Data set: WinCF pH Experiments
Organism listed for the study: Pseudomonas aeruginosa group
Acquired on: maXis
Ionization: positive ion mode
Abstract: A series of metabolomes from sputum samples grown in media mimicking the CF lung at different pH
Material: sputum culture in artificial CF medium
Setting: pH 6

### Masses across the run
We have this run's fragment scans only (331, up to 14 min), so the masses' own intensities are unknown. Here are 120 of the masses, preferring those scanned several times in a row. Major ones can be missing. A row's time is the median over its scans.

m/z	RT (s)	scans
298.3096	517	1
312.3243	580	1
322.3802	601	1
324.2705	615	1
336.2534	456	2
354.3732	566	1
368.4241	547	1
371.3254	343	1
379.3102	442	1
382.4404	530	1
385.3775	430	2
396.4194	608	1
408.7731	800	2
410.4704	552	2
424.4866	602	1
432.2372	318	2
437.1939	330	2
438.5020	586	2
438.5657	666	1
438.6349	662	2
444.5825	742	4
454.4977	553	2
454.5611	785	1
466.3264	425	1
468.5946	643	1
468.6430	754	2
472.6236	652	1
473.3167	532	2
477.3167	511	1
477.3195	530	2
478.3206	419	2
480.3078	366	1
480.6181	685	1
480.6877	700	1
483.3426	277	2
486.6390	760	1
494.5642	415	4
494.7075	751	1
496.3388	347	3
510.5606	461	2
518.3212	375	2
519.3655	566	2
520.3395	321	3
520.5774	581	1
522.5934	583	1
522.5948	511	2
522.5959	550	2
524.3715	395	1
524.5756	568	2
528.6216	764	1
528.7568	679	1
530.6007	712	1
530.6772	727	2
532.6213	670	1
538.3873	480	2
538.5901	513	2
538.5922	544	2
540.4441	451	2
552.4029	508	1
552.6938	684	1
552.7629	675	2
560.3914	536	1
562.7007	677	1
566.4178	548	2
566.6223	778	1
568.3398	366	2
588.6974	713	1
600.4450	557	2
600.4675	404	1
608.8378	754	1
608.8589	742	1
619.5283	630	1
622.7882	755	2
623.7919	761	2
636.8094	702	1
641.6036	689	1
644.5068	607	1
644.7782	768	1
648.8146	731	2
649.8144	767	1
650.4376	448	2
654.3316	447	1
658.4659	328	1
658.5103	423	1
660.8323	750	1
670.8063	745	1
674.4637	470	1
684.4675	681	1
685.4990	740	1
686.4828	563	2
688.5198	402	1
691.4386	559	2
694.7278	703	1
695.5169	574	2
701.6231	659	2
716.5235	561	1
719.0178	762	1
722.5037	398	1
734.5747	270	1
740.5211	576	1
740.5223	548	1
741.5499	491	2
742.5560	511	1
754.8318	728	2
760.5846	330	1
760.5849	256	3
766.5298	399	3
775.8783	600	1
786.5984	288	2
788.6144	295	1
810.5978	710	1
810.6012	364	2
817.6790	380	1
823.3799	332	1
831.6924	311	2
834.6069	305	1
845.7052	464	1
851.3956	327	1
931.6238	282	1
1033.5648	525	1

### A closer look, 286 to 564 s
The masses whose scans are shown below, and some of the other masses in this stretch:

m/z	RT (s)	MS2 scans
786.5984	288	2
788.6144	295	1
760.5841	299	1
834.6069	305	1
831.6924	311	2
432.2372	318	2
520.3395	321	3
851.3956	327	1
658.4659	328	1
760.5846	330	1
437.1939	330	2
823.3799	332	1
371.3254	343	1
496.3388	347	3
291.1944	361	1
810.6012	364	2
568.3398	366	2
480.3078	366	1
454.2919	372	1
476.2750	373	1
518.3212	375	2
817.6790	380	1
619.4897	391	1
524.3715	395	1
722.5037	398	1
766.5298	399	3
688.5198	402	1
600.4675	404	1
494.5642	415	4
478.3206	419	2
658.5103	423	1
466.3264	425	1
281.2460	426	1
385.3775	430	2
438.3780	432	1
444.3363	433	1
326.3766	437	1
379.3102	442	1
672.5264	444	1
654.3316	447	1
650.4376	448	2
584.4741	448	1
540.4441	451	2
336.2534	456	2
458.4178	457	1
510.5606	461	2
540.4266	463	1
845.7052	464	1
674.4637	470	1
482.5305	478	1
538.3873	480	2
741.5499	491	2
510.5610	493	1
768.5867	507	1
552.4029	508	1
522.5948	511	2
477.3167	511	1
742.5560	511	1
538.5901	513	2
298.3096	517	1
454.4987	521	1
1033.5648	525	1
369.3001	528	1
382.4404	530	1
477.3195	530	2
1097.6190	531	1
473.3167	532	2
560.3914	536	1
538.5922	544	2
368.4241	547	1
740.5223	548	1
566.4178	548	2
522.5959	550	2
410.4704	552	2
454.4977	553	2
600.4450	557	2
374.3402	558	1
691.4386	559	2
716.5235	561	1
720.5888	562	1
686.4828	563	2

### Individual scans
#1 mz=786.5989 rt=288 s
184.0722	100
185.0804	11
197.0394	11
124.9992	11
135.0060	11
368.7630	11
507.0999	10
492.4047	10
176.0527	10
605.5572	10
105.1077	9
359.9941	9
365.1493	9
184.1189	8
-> PC 36:2, C44H84NO8P, [M+H]+; phosphatidylcholine by its class-specific fragments. Only the total of carbons and double bonds is known.
Annotated peaks:
  492.4047 C30H54NO4+
  365.1493 C19H26O5P+
  185.0804 C9H13O4+
  184.0722 C5H15NO4P+
  124.9992 C2H6O4P+

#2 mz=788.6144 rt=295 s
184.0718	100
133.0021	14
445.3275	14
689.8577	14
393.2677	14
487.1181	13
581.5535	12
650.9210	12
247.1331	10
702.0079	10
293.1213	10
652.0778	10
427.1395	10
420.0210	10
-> Level 3: PC 36:1 | C44H86NO8P | [M+H]+.
Annotated peaks:
  581.5535 C37H73O4+
  247.1331 C15H19O3+

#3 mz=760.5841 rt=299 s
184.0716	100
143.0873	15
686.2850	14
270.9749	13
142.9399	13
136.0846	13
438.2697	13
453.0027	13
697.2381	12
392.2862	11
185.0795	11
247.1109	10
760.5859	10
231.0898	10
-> phosphatidylcholine; PC 34:1; C42H82NO8P; [M+H]+. Sum composition; the individual chains are not resolved.
Annotated peaks:
  760.5859 precursor
  247.1109 C18H15O+
  231.0898 C13H13NO3+•
  185.0795 C9H13O4+

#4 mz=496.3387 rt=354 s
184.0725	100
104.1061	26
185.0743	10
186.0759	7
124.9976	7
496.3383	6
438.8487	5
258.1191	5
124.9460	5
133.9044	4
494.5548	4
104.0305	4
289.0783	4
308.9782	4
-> Level 3: LPC 16:0 | C24H50NO7P | [M+H]+.
Annotated peaks:
  496.3383 precursor
  184.0725 C5H15NO4P+
  104.1061 C5H14NO+

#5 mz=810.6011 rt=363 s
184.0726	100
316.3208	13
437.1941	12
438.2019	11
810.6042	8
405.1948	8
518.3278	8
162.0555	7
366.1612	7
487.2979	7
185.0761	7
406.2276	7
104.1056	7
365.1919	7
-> Lipid: PC 38:4 (C46H84NO8P, [M+H]+).
Annotated peaks:
  810.6042 precursor
  438.2019 C22H33NO6P+
  365.1919 C27H25O+
  316.3208 C19H42NO2+
  184.0726 C5H15NO4P+
  162.0555 C9H8NO2+

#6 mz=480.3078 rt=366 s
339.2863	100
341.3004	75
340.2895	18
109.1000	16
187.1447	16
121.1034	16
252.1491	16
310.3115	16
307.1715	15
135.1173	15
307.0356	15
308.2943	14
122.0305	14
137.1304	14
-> Lipid: LPE 18:1 (C23H46NO7P, [M+H]+).
Annotated peaks:
  310.3115 C20H40NO+
  308.2943 C20H38NO+
  135.1173 C10H15+
  109.1000 C8H13+

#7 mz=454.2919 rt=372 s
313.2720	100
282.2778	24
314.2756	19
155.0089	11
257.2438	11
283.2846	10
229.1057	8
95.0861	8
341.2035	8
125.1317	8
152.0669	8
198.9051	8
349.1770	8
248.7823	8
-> The ion is C21H45NO7P+. Likely class: Glycerophospholipids.
Annotated peaks:
  313.2720 C19H37O3+
  282.2778 C18H36NO+
  125.1317 C9H17+
  95.0861 C7H11+

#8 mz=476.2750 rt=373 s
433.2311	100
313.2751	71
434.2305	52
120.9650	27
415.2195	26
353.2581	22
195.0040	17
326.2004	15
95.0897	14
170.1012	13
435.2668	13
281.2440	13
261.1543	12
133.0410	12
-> Likely the lipid LPE 16:0 (C21H44NO7P, [M+Na]+).
Annotated peaks:
  433.2311 C19H39NaO7P+ loss of C2H5N
  415.2195 C19H37NaO6P+ loss of C2H7NO
  313.2751 C19H37O3+
  281.2440 C16H34NaO2+

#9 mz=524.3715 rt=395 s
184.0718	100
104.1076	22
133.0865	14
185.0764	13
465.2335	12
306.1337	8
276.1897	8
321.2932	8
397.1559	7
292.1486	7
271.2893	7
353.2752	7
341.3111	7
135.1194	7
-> [M+H]+ of LPC 18:0, C26H54NO7P (rule-based lipid annotation).
Annotated peaks:
  104.1076 C5H14NO+

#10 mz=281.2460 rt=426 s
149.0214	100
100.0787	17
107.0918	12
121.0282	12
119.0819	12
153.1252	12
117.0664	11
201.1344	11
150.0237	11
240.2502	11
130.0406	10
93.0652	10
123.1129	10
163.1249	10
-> Tentative composition C18H33O2+. This scan alone may not settle the call. Some main peaks are unassigned, so the spectrum may be mixed.

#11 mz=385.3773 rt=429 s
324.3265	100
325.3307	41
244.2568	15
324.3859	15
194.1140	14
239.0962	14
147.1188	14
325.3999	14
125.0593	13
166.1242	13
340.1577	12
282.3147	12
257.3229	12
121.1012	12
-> Low-mass fragments fit 121.1012 C9H13+. No formula scored well. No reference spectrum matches.

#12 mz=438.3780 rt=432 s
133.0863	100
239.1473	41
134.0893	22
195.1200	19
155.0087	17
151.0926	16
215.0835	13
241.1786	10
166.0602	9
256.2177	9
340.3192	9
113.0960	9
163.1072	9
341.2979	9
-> Tentative composition C23H52NO6+. The call may need more than this one scan.
Ranked candidates for C23H48O6 [M+NH4]+:
  12% 2-[2-[2-[2-(2-tridecoxyethoxy)ethoxy]ethoxy]ethoxy]ethanol, CCCCCCCCCCCCCOCCOCCOCCOCCOCCO
  88% none of these
Annotated peaks:
  340.3192 C21H42NO2+
  239.1473 C10H23O6+
  113.0960 C7H13O+

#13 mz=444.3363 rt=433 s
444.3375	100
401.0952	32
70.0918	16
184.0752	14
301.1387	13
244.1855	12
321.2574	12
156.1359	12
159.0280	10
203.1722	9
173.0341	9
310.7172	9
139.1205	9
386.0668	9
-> No formula scored well. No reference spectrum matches.

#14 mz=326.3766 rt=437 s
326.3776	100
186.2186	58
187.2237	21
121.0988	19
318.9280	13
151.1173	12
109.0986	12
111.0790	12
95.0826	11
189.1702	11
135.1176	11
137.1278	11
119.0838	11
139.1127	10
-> Tentative composition C22H48N+. This scan alone may not settle the call. Some main peaks are unassigned, so the spectrum may be mixed.

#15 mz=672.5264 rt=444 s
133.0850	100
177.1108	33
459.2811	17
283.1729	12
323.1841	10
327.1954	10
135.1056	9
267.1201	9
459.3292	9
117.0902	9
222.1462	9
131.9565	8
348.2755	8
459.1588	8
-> Likely formula C34H70O11 ([M+NH4]+, ion C34H74NO11+).
Ranked candidates for C34H70O11 [M+NH4]+:
  18% CCCCCCCCCCCCCCOCCOCCOCCOCCOCCOCCOCCOCCOCCOCCO
  7% CCCCCCCCOCCOCCOCCOCCOCCOCCOCCOCCOCCOCCOCCCCCC
  5% CCCCCCCOCCOCCOCCOCCOCCOCCOCCOCCOCCOCCOCCCCCCC
  4% CCCCCCCCCCCCOCCOCCOCCOCCOCCOCCOCCOCCOCCOCCOCC
  66% none of these
Annotated peaks:
  459.2811 C20H43O11+
  348.2755 C18H38NO5+
  327.1954 C21H27O3+
  323.1841 C18H27O5+
  283.1729 C12H27O7+
  177.1108 C8H17O4+
  133.0850 C6H13O3+
  117.0902 C6H13O2+

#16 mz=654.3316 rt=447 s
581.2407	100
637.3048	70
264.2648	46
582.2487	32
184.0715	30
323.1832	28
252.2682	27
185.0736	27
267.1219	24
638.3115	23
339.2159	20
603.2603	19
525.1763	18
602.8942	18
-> Tentative composition C33H54NO8P2+. The call may need more than this one scan.
Annotated peaks:
  638.3115 C33H52O8P2+•
  637.3048 C33H51O8P2+ loss of NH3
  582.2487 C29H44O8P2+•
  581.2407 C29H43O8P2+ loss of C4H11N
  525.1763 C25H35O8P2+
  339.2159 C19H31O5+
  323.1832 C18H27O5+
  267.1219 C14H19O5+
  252.2682 C17H34N+

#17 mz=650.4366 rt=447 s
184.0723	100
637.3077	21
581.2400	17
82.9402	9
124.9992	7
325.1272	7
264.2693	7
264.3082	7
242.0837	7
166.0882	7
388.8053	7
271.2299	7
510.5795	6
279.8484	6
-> Likely the lipid PC 25:1;O (C33H64NO9P, [M+H]+).
Annotated peaks:
  264.2693 C18H34N+
  184.0723 C5H15NO4P+
  124.9992 C2H6O4P+

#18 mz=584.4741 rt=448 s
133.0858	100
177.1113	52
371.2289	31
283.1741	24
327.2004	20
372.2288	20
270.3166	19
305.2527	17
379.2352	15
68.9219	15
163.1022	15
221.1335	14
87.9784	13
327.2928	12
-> Tentatively CCCCCCCCCCCCCCOCCOCCOCCOCCOCCOCCOCCOCCO or a related isomer (C30H62O9, [M+NH4]+).
Annotated peaks:
  371.2289 C16H35O9+
  327.2004 C14H31O8+
  283.1741 C12H27O7+
  270.3166 C18H40N+
  221.1335 C17H17+
  177.1113 C8H17O4+
  133.0858 C6H13O3+

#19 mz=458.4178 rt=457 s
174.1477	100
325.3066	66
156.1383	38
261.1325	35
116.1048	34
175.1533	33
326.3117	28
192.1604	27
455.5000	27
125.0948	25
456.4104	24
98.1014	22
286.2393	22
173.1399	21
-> Tentative composition C27H56NO4+. This scan alone may not settle the call.

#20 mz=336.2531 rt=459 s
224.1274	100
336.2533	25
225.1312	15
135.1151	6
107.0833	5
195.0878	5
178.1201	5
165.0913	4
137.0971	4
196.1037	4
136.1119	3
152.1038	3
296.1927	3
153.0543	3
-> Likely formula C20H33NO3 ([M+H]+, ion C20H34NO3+).
Annotated peaks:
  336.2533 precursor
  224.1274 C12H18NO3+
  165.0913 C10H13O2+

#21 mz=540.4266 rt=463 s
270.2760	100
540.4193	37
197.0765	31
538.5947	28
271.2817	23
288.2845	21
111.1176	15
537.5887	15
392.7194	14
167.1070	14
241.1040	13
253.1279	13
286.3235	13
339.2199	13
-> Tentative composition C31H58NO6+. Some main peaks are unassigned, so the spectrum may be mixed.

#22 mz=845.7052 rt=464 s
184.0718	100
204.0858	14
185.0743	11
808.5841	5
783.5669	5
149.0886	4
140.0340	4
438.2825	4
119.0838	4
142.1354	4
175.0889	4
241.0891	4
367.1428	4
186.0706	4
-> Tentatively the lipid PC O-40:2 (C48H94NO7P, [M+NH4]+). This scan alone may not settle the call.
Annotated peaks:
  140.0340 C6H6NO3+

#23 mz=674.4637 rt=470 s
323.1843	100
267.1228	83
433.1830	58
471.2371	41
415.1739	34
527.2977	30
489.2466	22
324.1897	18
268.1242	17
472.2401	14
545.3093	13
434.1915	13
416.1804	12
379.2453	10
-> Tentatively CC(C)(C)c1cc(CCC(=O)OCC(CO)(CO)COC(=O)CCc2cc(C(C)(C)C)c(O)c(C(C)(C)C)c2)cc(C(C)(C)C)c1O or a related isomer (C39H60O8, [M+NH4]+).
Ranked candidates for C39H60O8 [M+NH4]+:
  45% CC(C)(C)c1cc(CCC(=O)OCC(CO)(CO)COC(=O)CCc2cc(C(C)(C)C)c(O)c(C(C)(C)C)c2)cc(C(C)(C)C)c1O
  55% none of these
Annotated peaks:
  545.3093 C31H45O8+
  489.2466 C27H37O8+
  434.1915 C23H30O8+•
  433.1830 C23H29O8+
  416.1804 C23H28O7+•
  379.2453 C22H35O5+
  323.1843 C18H27O5+
  267.1228 C14H19O5+

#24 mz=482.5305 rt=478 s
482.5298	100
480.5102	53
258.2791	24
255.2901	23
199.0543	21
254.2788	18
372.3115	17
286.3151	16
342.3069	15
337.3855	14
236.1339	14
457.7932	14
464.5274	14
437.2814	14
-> Tentative formulas, best first: C32H68NO+, score 0.30. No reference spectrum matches.

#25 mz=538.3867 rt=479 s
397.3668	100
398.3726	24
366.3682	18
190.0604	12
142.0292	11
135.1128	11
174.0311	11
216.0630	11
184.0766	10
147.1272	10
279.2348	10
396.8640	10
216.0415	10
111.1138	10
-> Tentative composition C27H57NO7P+. Likely class: Glycerophospholipids.
Annotated peaks:
  397.3668 C25H49O3+
  216.0630 C5H15NO6P+
  216.0415 C8H11NO4P+
  184.0766 C12H10NO+
  174.0311 C6H9NO3P+

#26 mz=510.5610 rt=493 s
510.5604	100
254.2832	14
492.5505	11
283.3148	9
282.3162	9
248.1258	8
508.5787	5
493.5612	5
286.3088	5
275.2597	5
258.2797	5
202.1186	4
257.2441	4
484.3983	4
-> Tentative composition C34H72NO+.

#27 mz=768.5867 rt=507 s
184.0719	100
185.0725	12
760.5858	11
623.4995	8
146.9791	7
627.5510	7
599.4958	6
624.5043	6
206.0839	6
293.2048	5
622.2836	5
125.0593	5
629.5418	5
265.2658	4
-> Tentative composition C44H83NO7P+.
Annotated peaks:
  184.0719 C5H15NO4P+
  125.0593 C7H9O2+

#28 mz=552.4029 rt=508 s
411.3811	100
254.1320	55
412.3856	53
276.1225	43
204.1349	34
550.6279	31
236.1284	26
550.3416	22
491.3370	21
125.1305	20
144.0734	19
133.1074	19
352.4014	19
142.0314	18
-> [M+H]+ of LPE 23:0, C28H58NO7P (rule-based lipid annotation).
Annotated peaks:
  411.3811 C26H51O3+
  236.1284 C13H18NO3+

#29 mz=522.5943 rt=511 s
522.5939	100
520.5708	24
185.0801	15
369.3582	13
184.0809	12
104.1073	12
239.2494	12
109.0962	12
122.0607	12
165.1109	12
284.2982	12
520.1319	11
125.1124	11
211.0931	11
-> Tentative composition C36H76N+. This scan alone may not settle the call. Some main peaks are unassigned, so the spectrum may be mixed.

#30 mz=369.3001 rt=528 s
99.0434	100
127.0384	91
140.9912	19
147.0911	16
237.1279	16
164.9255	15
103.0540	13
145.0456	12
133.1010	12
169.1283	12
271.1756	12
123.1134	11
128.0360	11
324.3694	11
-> The ion is C22H41O4+.
Annotated peaks:
  133.1010 C10H13+
  127.0384 C6H7O3+
  103.0540 C8H7+
  99.0434 C5H7O2+

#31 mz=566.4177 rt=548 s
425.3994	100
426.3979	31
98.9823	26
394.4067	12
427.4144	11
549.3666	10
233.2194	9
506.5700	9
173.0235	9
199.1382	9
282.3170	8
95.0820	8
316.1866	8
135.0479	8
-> [M+H]+ of LPE 24:0, C29H60NO7P (rule-based lipid annotation).
Annotated peaks:
  427.4144 C27H55O3+
  425.3994 C27H53O3+
  316.1866 C12H31NO6P+
  282.3170 C19H40N+

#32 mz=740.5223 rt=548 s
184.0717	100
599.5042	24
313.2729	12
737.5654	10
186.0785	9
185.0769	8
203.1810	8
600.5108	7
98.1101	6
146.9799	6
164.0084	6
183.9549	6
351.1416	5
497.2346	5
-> The ion is C41H75NO8P+. Likely class: Glycerophospholipids.
Annotated peaks:
  600.5108 C35H71NO4P+
  599.5042 C39H67O4+
  313.2729 C19H37O3+

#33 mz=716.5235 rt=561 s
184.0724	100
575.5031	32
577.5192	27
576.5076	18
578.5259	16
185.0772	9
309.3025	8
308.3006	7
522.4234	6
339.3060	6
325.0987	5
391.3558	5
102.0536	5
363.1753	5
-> The ion is C39H75NO8P+. Likely class: Glycerophospholipids.
Annotated peaks:
  577.5192 C37H69O4+
  576.5076 C33H71NO4P+
  575.5031 C37H67O4+
  391.3558 C26H47O2+
  339.3060 C25H39+
  184.0724 C5H15NO4P+

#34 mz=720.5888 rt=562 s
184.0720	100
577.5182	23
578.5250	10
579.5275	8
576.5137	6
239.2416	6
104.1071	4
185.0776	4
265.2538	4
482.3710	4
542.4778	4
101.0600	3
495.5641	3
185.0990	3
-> Level 3: PC O-32:0 | C40H82NO7P | [M+H]+.
Annotated peaks:
  578.5250 C33H73NO4P+
  577.5182 C37H69O4+
  576.5137 C33H71NO4P+
  265.2538 C18H33O+
  184.0720 C5H15NO4P+
  104.1071 C5H14NO+

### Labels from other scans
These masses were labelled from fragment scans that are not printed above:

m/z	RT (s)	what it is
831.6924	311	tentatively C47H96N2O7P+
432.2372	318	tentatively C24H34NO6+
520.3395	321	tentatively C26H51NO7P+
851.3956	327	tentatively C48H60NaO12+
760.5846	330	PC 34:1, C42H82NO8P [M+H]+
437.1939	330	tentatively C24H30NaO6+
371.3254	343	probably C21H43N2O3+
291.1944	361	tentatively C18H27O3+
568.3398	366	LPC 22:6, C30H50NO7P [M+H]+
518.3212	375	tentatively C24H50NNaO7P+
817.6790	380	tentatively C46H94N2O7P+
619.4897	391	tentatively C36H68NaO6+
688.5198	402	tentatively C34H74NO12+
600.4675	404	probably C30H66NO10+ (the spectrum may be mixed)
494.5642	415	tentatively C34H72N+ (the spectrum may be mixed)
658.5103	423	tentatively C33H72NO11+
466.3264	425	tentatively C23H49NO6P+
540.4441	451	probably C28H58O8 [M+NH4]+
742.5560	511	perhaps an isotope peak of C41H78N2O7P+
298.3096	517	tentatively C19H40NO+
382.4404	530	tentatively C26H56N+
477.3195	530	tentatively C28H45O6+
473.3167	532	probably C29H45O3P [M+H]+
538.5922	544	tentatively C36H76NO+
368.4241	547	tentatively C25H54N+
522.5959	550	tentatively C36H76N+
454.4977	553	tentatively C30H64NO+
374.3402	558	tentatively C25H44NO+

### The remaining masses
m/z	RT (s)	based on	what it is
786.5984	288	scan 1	PC 36:2, C44H84NO8P [M+H]+
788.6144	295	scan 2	PC 36:1, C44H86NO8P [M+H]+
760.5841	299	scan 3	PC 34:1, C42H82NO8P [M+H]+
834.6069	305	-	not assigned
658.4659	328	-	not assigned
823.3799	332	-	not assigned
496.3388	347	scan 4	LPC 16:0, C24H50NO7P [M+H]+
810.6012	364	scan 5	PC 38:4, C46H84NO8P [M+H]+
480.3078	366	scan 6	LPE 18:1, C23H46NO7P [M+H]+
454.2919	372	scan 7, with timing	probably [M+H]+ of the molecule that gives 476.2750 (likely LPE 16:0)
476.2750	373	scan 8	likely LPE 16:0, C21H44NO7P [M+Na]+
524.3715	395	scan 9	LPC 18:0, C26H54NO7P [M+H]+
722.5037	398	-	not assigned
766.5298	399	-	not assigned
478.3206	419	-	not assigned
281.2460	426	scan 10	tentatively C18H33O2+ (the spectrum may be mixed)
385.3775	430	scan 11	not assigned
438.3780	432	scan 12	tentatively C23H52NO6+
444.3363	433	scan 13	not assigned
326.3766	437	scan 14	tentatively C22H48N+ (the spectrum may be mixed)
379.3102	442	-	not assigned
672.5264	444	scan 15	probably C34H70O11 [M+NH4]+
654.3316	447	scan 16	tentatively C33H54NO8P2+
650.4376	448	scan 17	likely PC 25:1;O, C33H64NO9P [M+H]+
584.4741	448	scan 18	tentatively CCCCCCCCCCCCCCOCCOCCOCCOCCOCCOCCOCCOCCO or an isomer, C30H62O9 [M+NH4]+, usually a lab contaminant
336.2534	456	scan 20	probably C20H33NO3 [M+H]+
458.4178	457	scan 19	tentatively C27H56NO4+
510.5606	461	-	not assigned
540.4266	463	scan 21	tentatively C31H58NO6+ (the spectrum may be mixed)
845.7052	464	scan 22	tentatively PC O-40:2, C48H94NO7P [M+NH4]+
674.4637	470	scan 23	tentatively CC(C)(C)c1cc(CCC(=O)OCC(CO)(CO)COC(=O)CCc2cc(C(C)(C)C)c(O)c(C(C)(C)C)c2)cc(C(C)(C)C)c1O or an isomer, C39H60O8 [M+NH4]+, usually a lab contaminant
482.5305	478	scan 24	not assigned
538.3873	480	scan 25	tentatively C27H57NO7P+
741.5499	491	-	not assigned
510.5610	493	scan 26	tentatively C34H72NO+
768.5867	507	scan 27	tentatively C44H83NO7P+
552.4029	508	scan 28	LPE 23:0, C28H58NO7P [M+H]+
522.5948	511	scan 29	tentatively C36H76N+ (the spectrum may be mixed)
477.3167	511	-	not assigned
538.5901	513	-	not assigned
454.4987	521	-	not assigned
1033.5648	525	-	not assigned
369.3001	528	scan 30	C22H41O4+
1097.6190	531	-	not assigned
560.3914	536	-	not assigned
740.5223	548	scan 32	C41H75NO8P+
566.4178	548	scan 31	LPE 24:0, C29H60NO7P [M+H]+
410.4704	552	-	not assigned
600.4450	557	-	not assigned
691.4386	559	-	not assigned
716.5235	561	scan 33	C39H75NO8P+
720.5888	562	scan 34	PC O-32:0, C40H82NO7P [M+H]+
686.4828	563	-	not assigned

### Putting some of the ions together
- At 373 s, 2 masses probably come from one molecule, likely LPE 16:0 (C21H44NO7P): 476.2750 [M+Na]+ and 454.2919 [M+H]+.